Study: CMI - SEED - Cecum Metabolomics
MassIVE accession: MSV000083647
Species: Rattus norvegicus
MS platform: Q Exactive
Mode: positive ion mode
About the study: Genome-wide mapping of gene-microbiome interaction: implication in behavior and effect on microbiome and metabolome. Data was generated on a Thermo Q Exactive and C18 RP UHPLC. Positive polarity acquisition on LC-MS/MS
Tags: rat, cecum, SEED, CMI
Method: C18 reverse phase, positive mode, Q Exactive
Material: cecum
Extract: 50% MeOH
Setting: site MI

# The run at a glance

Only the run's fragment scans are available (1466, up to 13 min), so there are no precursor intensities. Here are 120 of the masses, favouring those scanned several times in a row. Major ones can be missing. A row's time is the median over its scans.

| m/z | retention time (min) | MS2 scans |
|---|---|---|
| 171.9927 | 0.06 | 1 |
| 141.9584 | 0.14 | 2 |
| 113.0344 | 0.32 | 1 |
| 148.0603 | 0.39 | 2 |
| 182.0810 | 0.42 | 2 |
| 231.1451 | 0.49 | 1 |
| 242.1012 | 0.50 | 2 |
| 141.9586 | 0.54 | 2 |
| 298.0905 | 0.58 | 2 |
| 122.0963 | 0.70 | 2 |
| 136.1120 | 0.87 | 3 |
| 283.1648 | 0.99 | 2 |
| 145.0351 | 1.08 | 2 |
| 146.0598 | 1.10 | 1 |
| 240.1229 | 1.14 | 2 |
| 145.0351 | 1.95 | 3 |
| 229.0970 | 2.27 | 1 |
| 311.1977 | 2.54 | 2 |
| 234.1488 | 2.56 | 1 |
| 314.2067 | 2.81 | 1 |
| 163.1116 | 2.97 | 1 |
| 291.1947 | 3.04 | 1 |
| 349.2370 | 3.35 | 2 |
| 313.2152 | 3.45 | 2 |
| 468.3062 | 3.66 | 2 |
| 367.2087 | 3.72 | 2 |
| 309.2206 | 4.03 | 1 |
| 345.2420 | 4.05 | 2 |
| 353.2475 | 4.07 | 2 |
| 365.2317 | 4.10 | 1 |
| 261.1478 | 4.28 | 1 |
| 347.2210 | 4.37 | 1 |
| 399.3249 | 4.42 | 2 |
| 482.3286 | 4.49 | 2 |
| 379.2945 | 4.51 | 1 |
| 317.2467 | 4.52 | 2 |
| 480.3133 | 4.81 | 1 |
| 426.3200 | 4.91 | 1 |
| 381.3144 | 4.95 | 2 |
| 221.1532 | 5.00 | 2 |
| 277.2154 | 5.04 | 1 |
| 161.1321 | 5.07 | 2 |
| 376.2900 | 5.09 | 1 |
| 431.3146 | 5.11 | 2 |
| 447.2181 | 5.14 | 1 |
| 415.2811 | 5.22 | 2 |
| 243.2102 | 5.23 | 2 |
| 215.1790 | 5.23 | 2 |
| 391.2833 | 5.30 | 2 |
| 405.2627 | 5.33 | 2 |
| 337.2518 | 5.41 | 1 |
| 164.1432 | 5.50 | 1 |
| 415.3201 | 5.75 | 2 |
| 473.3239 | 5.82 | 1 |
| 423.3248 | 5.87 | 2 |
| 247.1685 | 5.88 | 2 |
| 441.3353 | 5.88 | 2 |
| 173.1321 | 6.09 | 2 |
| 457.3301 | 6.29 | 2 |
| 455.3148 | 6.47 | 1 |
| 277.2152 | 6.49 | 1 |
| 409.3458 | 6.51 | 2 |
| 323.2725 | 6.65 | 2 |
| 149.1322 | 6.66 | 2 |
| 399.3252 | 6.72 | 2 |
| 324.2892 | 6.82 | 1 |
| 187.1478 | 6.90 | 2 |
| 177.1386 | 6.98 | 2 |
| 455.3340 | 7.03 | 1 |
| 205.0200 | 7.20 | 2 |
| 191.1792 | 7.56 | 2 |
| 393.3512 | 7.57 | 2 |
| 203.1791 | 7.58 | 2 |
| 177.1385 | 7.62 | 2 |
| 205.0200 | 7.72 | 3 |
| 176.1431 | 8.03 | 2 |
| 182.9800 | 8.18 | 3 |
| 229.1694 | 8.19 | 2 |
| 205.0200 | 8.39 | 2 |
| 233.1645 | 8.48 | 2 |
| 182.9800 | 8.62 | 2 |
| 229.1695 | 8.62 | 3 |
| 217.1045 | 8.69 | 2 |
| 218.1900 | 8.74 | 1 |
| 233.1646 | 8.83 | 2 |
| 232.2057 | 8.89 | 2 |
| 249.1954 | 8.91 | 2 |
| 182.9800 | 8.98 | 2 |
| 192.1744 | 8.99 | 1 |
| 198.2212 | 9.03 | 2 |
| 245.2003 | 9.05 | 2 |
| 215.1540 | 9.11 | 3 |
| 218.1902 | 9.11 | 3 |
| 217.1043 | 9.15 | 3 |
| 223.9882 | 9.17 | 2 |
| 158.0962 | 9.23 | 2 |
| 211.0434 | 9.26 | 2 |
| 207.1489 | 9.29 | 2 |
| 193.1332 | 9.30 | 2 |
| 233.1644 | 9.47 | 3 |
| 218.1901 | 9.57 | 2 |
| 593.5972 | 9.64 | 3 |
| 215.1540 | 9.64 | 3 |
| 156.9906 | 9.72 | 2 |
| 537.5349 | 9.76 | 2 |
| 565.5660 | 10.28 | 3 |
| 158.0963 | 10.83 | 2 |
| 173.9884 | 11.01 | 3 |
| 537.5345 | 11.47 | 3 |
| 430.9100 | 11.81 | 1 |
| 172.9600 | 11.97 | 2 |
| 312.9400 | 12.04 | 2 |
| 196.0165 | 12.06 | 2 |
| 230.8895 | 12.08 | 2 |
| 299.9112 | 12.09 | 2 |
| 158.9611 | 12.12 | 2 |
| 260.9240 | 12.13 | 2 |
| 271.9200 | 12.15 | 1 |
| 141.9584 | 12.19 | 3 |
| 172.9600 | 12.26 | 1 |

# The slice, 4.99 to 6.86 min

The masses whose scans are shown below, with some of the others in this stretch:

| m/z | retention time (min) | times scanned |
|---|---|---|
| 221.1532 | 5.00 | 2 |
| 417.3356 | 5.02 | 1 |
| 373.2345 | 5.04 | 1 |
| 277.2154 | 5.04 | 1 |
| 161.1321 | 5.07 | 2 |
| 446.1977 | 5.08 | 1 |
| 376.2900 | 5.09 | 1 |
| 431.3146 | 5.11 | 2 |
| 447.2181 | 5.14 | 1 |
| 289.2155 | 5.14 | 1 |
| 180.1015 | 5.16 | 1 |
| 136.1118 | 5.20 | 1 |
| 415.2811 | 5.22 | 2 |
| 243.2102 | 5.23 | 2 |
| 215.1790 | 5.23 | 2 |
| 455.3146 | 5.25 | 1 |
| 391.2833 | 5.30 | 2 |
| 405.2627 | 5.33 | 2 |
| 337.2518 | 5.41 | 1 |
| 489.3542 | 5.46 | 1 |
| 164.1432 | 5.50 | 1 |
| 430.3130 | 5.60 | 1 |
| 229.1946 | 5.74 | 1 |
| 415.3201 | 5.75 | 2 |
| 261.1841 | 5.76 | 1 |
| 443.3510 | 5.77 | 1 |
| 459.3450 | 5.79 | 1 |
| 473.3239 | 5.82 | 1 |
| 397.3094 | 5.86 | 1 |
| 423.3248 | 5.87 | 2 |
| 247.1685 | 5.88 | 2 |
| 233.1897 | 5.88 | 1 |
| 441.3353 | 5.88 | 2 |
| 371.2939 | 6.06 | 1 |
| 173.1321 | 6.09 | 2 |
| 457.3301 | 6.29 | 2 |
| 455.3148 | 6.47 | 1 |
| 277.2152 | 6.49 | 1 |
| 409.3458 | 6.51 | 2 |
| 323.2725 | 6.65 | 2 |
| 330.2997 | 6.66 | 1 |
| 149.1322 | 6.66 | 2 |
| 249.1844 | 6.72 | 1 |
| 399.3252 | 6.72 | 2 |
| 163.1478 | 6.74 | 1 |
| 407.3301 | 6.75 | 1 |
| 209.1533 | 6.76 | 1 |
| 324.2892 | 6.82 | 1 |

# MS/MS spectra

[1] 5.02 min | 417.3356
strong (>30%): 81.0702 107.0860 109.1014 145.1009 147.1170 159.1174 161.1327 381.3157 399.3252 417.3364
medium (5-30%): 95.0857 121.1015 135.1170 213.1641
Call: Composition C27H45O3+; not identified further. (p = 1.00). Likely class: Steroids and steroid derivatives.
Annotated peaks:
- 417.3364: C27H45O3+ (precursor)
- 399.3252: C27H43O2+ (H2O lost)
- 381.3157: C27H41O+ (2 H2O lost)
- 213.1641: C16H21+
- 161.1327: C12H17+
- 159.1174: C12H15+
- 147.1170: C11H15+
- 145.1009: C11H13+
- 135.1170: C10H15+
- 121.1015: C9H13+
- 109.1014: C8H13+
- 107.0860: C8H11+
- 95.0857: C7H11+
- 81.0702: C6H9+

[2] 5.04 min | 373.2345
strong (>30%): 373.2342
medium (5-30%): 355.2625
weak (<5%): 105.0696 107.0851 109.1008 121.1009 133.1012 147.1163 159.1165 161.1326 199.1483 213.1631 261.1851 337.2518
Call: Tentative composition C21H34NaO4+. (p = 0.50).
Annotated peaks:
- 373.2342: C21H34NaO4+ (precursor)
- 261.1851: C17H25O2+
- 213.1631: C16H21+
- 199.1483: C15H19+
- 161.1326: C12H17+
- 159.1165: C12H15+
- 147.1163: C11H15+
- 133.1012: C10H13+
- 121.1009: C9H13+
- 109.1008: C8H13+
- 107.0851: C8H11+
- 105.0696: C8H9+
Possible structures for C21H34O4 [M+Na]+ (probability):
- Tetrahydrocorticosterone, CC12CC(O)C3C(CCC4CC(O)CCC43C)C1CCC2C(=O)CO (38%)
- something else (62%)

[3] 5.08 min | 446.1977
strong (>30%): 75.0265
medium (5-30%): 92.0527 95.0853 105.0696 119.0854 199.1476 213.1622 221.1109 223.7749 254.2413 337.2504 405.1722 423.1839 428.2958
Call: Small ions: 119.0854 C9H11+, 105.0696 C8H9+, 95.0853 C7H11+. Formula: undetermined. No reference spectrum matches.

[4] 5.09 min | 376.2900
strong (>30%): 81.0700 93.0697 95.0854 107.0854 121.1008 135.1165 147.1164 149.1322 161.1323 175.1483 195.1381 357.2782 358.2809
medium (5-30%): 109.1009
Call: Losses from the precursor: H2O to 358.2809. Small ions: 161.1323 C12H17+, 149.1322 C11H17+, 147.1164 C11H15+, 135.1165 C10H15+, 121.1008 C9H13+, 109.1009 C8H13+, 107.0854 C8H11+, 95.0854 C7H11+, 93.0697 C7H9+, 81.0700 C6H9+. Formula: undetermined. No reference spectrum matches.

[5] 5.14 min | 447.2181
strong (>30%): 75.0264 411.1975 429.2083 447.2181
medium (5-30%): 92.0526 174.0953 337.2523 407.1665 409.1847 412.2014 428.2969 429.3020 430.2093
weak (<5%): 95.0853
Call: Losses from the precursor: H2O to 429.2083, 2 H2O to 411.1975. Small ions: 95.0853 C7H11+. Candidate ion formulas, none certain: C25H35O5S+ 0.25. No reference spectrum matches.

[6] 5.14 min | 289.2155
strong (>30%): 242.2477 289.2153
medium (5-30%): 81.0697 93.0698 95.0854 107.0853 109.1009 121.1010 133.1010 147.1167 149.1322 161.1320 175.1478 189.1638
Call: Composition C19H29O2+; not identified further. (p = 1.00).
Annotated peaks:
- 289.2153: C19H29O2+ (precursor)
- 189.1638: C14H21+
- 175.1478: C13H19+
- 161.1320: C12H17+
- 149.1322: C11H17+
- 147.1167: C11H15+
- 133.1010: C10H13+
- 121.1010: C9H13+
- 109.1009: C8H13+
- 107.0853: C8H11+
- 95.0854: C7H11+
- 93.0698: C7H9+
- 81.0697: C6H9+

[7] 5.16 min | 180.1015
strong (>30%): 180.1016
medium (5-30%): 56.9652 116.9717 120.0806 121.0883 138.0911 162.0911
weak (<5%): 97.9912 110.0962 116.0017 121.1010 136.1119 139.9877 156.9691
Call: Composition C10H14NO2+; not identified further. (p = 0.99).
Annotated peaks:
- 180.1016: C10H14NO2+ (precursor)
- 162.0911: C10H12NO+ (H2O lost)
- 138.0911: C8H12NO+ (C2H2O lost)
- 136.1119: C9H14N+ (CO2 lost)
- 121.1010: C9H13+ (CHNO2 lost)
- 121.0883: C8H11N+•
- 120.0806: C8H10N+ (C2H4O2 lost)
- 110.0962: C7H12N+ (C3H2O2 lost)

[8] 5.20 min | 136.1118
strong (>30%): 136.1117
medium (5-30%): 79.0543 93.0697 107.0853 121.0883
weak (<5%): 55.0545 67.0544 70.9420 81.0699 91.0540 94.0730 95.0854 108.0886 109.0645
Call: Composition C9H14N+; not identified further. (p = 1.00).
Annotated peaks:
- 136.1117: C9H14N+ (precursor)
- 121.0883: C8H11N+•
- 107.0853: C8H11+ (CH3N lost)
- 95.0854: C7H11+ (C2H3N lost)
- 93.0697: C7H9+ (C2H5N lost)
- 91.0540: C7H7+ (C2H7N lost)
- 81.0699: C6H9+ (C3H5N lost)
- 79.0543: C6H7+ (C3H7N lost)
- 67.0544: C5H7+ (C4H7N lost)
- 55.0545: C4H7+ (C5H7N lost)

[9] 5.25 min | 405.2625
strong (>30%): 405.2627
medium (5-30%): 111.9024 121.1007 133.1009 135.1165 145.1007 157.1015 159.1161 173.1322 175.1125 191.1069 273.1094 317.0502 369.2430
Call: Composition C24H37O5+; not identified further. (p = 0.98).
Annotated peaks:
- 405.2627: C24H37O5+ (precursor)
- 369.2430: C24H33O3+ (2 H2O lost)
- 191.1069: C12H15O2+
- 175.1125: C12H15O+
- 173.1322: C13H17+
- 159.1161: C12H15+
- 157.1015: C12H13+
- 145.1007: C11H13+
- 135.1165: C10H15+
- 133.1009: C10H13+
- 121.1007: C9H13+
Possible structures for C24H36O5 [M+H]+ (probability):
- CC(CCC(=O)O)C1CCC2C3C(=O)CC4=CC(O)CC(O)C4(C)C3CCC12C (5%)
- COC(OC)=C(CO)C12OC1CC1C3CC=C4CC(O)CCC4(C)C3CCC12C (5%)
- CC(=O)OC1CCC2(C)C(=CC(C)(O)C3C2CCC2(C)C(OC(C)=O)CCC32)C1 (3%)
- something else (87%)

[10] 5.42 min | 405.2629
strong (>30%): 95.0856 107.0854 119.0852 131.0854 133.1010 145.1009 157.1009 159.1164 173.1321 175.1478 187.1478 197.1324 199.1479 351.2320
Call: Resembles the [M+H]+ spectrum of 3a,7k-chenodeoxy-cholic-acid (CC(CCC(=O)O)C1CCC2C3C(=O)CC4CC(O)CCC4(C)C3CCC12C, m/z 391.2843); the precursor differs by +O -H2. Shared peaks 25, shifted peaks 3. Likely C24H36O5, observed as [M+H]+. The formula is firmer than the structure.
Annotated peaks:
- 351.2320: C24H31O2+ (3 H2O lost)
- 199.1479: C15H19+
- 187.1478: C14H19+
- 175.1478: C13H19+
- 173.1321: C13H17+
- 159.1164: C12H15+
- 157.1009: C12H13+
- 145.1009: C11H13+
- 133.1010: C10H13+
- 131.0854: C10H11+
- 119.0852: C9H11+
- 107.0854: C8H11+
- 95.0856: C7H11+

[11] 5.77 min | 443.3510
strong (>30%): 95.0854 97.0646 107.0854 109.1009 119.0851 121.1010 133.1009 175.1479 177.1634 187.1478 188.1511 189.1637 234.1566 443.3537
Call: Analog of Betulonic acid (C=C(C)C1CCC2(C(=O)O)CCC3(C)C(CCC4C5(C)CCC(=O)C(C)(C)C5CCC43C)C12); mass difference -12.0000, -C. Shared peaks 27, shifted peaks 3. Likely C29H46O3, observed as [M+H]+. The scaffold is a hypothesis.
Annotated peaks:
- 443.3537: C29H47O3+ (precursor)
- 189.1637: C14H21+
- 187.1478: C14H19+
- 177.1634: C13H21+
- 175.1479: C13H19+
- 133.1009: C10H13+
- 121.1010: C9H13+
- 119.0851: C9H11+
- 109.1009: C8H13+
- 107.0854: C8H11+
- 95.0854: C7H11+

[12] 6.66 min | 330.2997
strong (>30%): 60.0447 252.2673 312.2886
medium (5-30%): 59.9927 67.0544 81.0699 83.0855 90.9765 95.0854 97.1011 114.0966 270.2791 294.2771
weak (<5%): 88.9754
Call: C19H40NO3+; most likely C19H39NO3 as [M+H]+. No structure assigned. (p = 0.99). Likely class: Sphingolipids.
Annotated peaks:
- 312.2886: C19H38NO2+ (H2O lost)
- 270.2791: C17H36NO+ (C2H4O2 lost)
- 252.2673: C17H34N+ (C2H6O3 lost)
- 97.1011: C7H13+
- 95.0854: C7H11+
- 83.0855: C6H11+
- 81.0699: C6H9+
- 67.0544: C5H7+
- 60.0447: C2H6NO+

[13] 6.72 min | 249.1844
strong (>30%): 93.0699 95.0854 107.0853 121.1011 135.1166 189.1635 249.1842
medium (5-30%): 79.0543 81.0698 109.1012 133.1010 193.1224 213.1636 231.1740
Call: Composition C16H25O2+; not identified further. (p = 1.00).
Annotated peaks:
- 249.1842: C16H25O2+ (precursor)
- 231.1740: C16H23O+ (H2O lost)
- 213.1636: C16H21+ (2 H2O lost)
- 193.1224: C12H17O2+ (C4H8 lost)
- 189.1635: C14H21+ (C2H4O2 lost)
- 135.1166: C10H15+
- 133.1010: C10H13+
- 121.1011: C9H13+
- 109.1012: C8H13+
- 107.0853: C8H11+
- 95.0854: C7H11+
- 93.0699: C7H9+
- 81.0698: C6H9+
- 79.0543: C6H7+

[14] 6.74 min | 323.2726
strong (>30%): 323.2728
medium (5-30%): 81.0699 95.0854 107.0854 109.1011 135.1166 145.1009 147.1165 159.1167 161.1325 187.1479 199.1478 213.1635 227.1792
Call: Composition C24H35+; not identified further. (p = 0.94).
Annotated peaks:
- 323.2728: C24H35+ (precursor)
- 227.1792: C17H23+ (C7H12 lost)
- 213.1635: C16H21+
- 199.1478: C15H19+
- 187.1479: C14H19+
- 161.1325: C12H17+
- 159.1167: C12H15+
- 147.1165: C11H15+
- 145.1009: C11H13+
- 135.1166: C10H15+
- 109.1011: C8H13+
- 107.0854: C8H11+
- 95.0854: C7H11+
- 81.0699: C6H9+

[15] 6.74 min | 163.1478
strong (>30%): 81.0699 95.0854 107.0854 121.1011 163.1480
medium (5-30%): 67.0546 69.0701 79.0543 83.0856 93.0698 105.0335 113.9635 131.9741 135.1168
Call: Composition C12H19+; not identified further. (p = 0.99).
Annotated peaks:
- 163.1480: C12H19+ (precursor)
- 135.1168: C10H15+ (C2H4 lost)
- 121.1011: C9H13+ (C3H6 lost)
- 107.0854: C8H11+ (C4H8 lost)
- 95.0854: C7H11+ (C5H8 lost)
- 93.0698: C7H9+ (C5H10 lost)
- 83.0856: C6H11+ (C6H8 lost)
- 81.0699: C6H9+ (C6H10 lost)
- 79.0543: C6H7+ (C6H12 lost)
- 69.0701: C5H9+ (C7H10 lost)
- 67.0546: C5H7+ (C7H12 lost)

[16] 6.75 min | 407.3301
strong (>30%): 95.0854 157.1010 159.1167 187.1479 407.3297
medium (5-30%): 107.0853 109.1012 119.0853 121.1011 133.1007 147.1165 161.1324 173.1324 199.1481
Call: Composition C29H43O+; not identified further. (p = 0.94). Likely class: Prenol lipids.
Annotated peaks:
- 407.3297: C29H43O+ (precursor)
- 199.1481: C15H19+
- 187.1479: C14H19+
- 173.1324: C13H17+
- 161.1324: C12H17+
- 159.1167: C12H15+
- 157.1010: C12H13+
- 147.1165: C11H15+
- 133.1007: C10H13+
- 121.1011: C9H13+
- 119.0853: C9H11+
- 109.1012: C8H13+
- 107.0853: C8H11+
- 95.0854: C7H11+

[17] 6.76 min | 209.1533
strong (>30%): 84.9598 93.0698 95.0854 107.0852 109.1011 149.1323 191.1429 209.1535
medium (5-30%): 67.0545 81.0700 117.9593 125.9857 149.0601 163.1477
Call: Composition C13H21O2+; not identified further. (p = 1.00).
Annotated peaks:
- 209.1535: C13H21O2+ (precursor)
- 191.1429: C13H19O+ (H2O lost)
- 163.1477: C12H19+ (CH2O2 lost)
- 149.1323: C11H17+ (C2H4O2 lost)
- 109.1011: C8H13+
- 107.0852: C8H11+
- 95.0854: C7H11+
- 93.0698: C7H9+
- 81.0700: C6H9+
- 67.0545: C5H7+

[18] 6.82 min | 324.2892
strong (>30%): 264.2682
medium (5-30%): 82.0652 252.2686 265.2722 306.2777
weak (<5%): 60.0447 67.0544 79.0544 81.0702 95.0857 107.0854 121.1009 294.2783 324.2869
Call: Lipid Cer 18:1;O2/2:0 (C20H39NO3, [M+H-H2O]+), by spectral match. Double-bond positions are not determined. (ceramide).
Annotated peaks:
- 324.2869: C20H38NO2+ (precursor)
- 306.2777: C20H36NO+ (H2O lost)
- 294.2783: C19H36NO+ (CH2O lost)
- 264.2682: C18H34N+ (C2H4O2 lost)
- 252.2686: C17H34N+ (C3H4O2 lost)
- 121.1009: C9H13+
- 107.0854: C8H11+
- 95.0857: C7H11+
- 81.0702: C6H9+
- 79.0544: C6H7+
- 67.0544: C5H7+
- 60.0447: C2H6NO+

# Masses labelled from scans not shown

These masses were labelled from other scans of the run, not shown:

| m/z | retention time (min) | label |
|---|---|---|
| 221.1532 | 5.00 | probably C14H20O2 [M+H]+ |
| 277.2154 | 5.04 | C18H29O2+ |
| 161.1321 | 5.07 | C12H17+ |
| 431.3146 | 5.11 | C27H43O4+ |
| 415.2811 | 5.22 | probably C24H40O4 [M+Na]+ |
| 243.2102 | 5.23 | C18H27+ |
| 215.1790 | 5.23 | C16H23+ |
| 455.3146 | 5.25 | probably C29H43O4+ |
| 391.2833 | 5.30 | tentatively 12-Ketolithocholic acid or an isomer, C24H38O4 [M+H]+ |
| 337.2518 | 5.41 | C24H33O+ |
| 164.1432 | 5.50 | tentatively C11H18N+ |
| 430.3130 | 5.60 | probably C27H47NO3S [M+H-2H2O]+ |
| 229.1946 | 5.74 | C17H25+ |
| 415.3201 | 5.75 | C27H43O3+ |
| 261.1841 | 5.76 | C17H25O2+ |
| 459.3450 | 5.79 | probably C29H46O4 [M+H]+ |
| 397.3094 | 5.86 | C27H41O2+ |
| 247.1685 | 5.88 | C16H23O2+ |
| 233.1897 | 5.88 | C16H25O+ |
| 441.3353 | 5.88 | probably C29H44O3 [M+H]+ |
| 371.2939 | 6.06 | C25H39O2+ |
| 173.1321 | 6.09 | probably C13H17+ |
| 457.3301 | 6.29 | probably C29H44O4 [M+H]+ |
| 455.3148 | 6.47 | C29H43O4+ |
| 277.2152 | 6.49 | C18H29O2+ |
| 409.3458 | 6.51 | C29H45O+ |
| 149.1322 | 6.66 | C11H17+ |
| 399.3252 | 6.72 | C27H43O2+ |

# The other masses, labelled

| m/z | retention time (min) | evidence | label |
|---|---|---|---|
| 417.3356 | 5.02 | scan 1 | C27H45O3+ |
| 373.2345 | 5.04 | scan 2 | tentatively C21H34NaO4+ |
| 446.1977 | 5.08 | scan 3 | not assigned |
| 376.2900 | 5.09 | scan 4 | not assigned |
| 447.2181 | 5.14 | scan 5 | not assigned |
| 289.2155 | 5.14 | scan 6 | C19H29O2+ |
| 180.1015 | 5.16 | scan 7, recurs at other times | C10H14NO2+ (perhaps background, or a peak's tail) |
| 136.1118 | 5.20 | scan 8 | C9H14N+ |
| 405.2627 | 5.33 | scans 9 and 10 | probably C24H36O5 [M+H]+ |
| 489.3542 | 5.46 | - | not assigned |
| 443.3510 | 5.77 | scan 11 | probably C29H46O3 [M+H]+ |
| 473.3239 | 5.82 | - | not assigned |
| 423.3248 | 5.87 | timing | probably [M+H-H2O]+ of the molecule that gives 441.3353 (C29H44O3) |
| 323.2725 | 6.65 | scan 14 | C24H35+ |
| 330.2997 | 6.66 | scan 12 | probably C19H39NO3 [M+H]+ |
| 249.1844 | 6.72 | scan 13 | C16H25O2+ |
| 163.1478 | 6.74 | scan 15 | C12H19+ |
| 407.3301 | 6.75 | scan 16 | C29H43O+ |
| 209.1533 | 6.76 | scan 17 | C13H21O2+ |
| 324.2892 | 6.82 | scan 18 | putatively Cer 18:1;O2/2:0, C20H39NO3 [M+H-H2O]+ |

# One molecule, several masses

- At 5.88 min, 2 masses probably come from one molecule, C29H44O3: 441.3353 [M+H]+ and 423.3248 [M+H-H2O]+.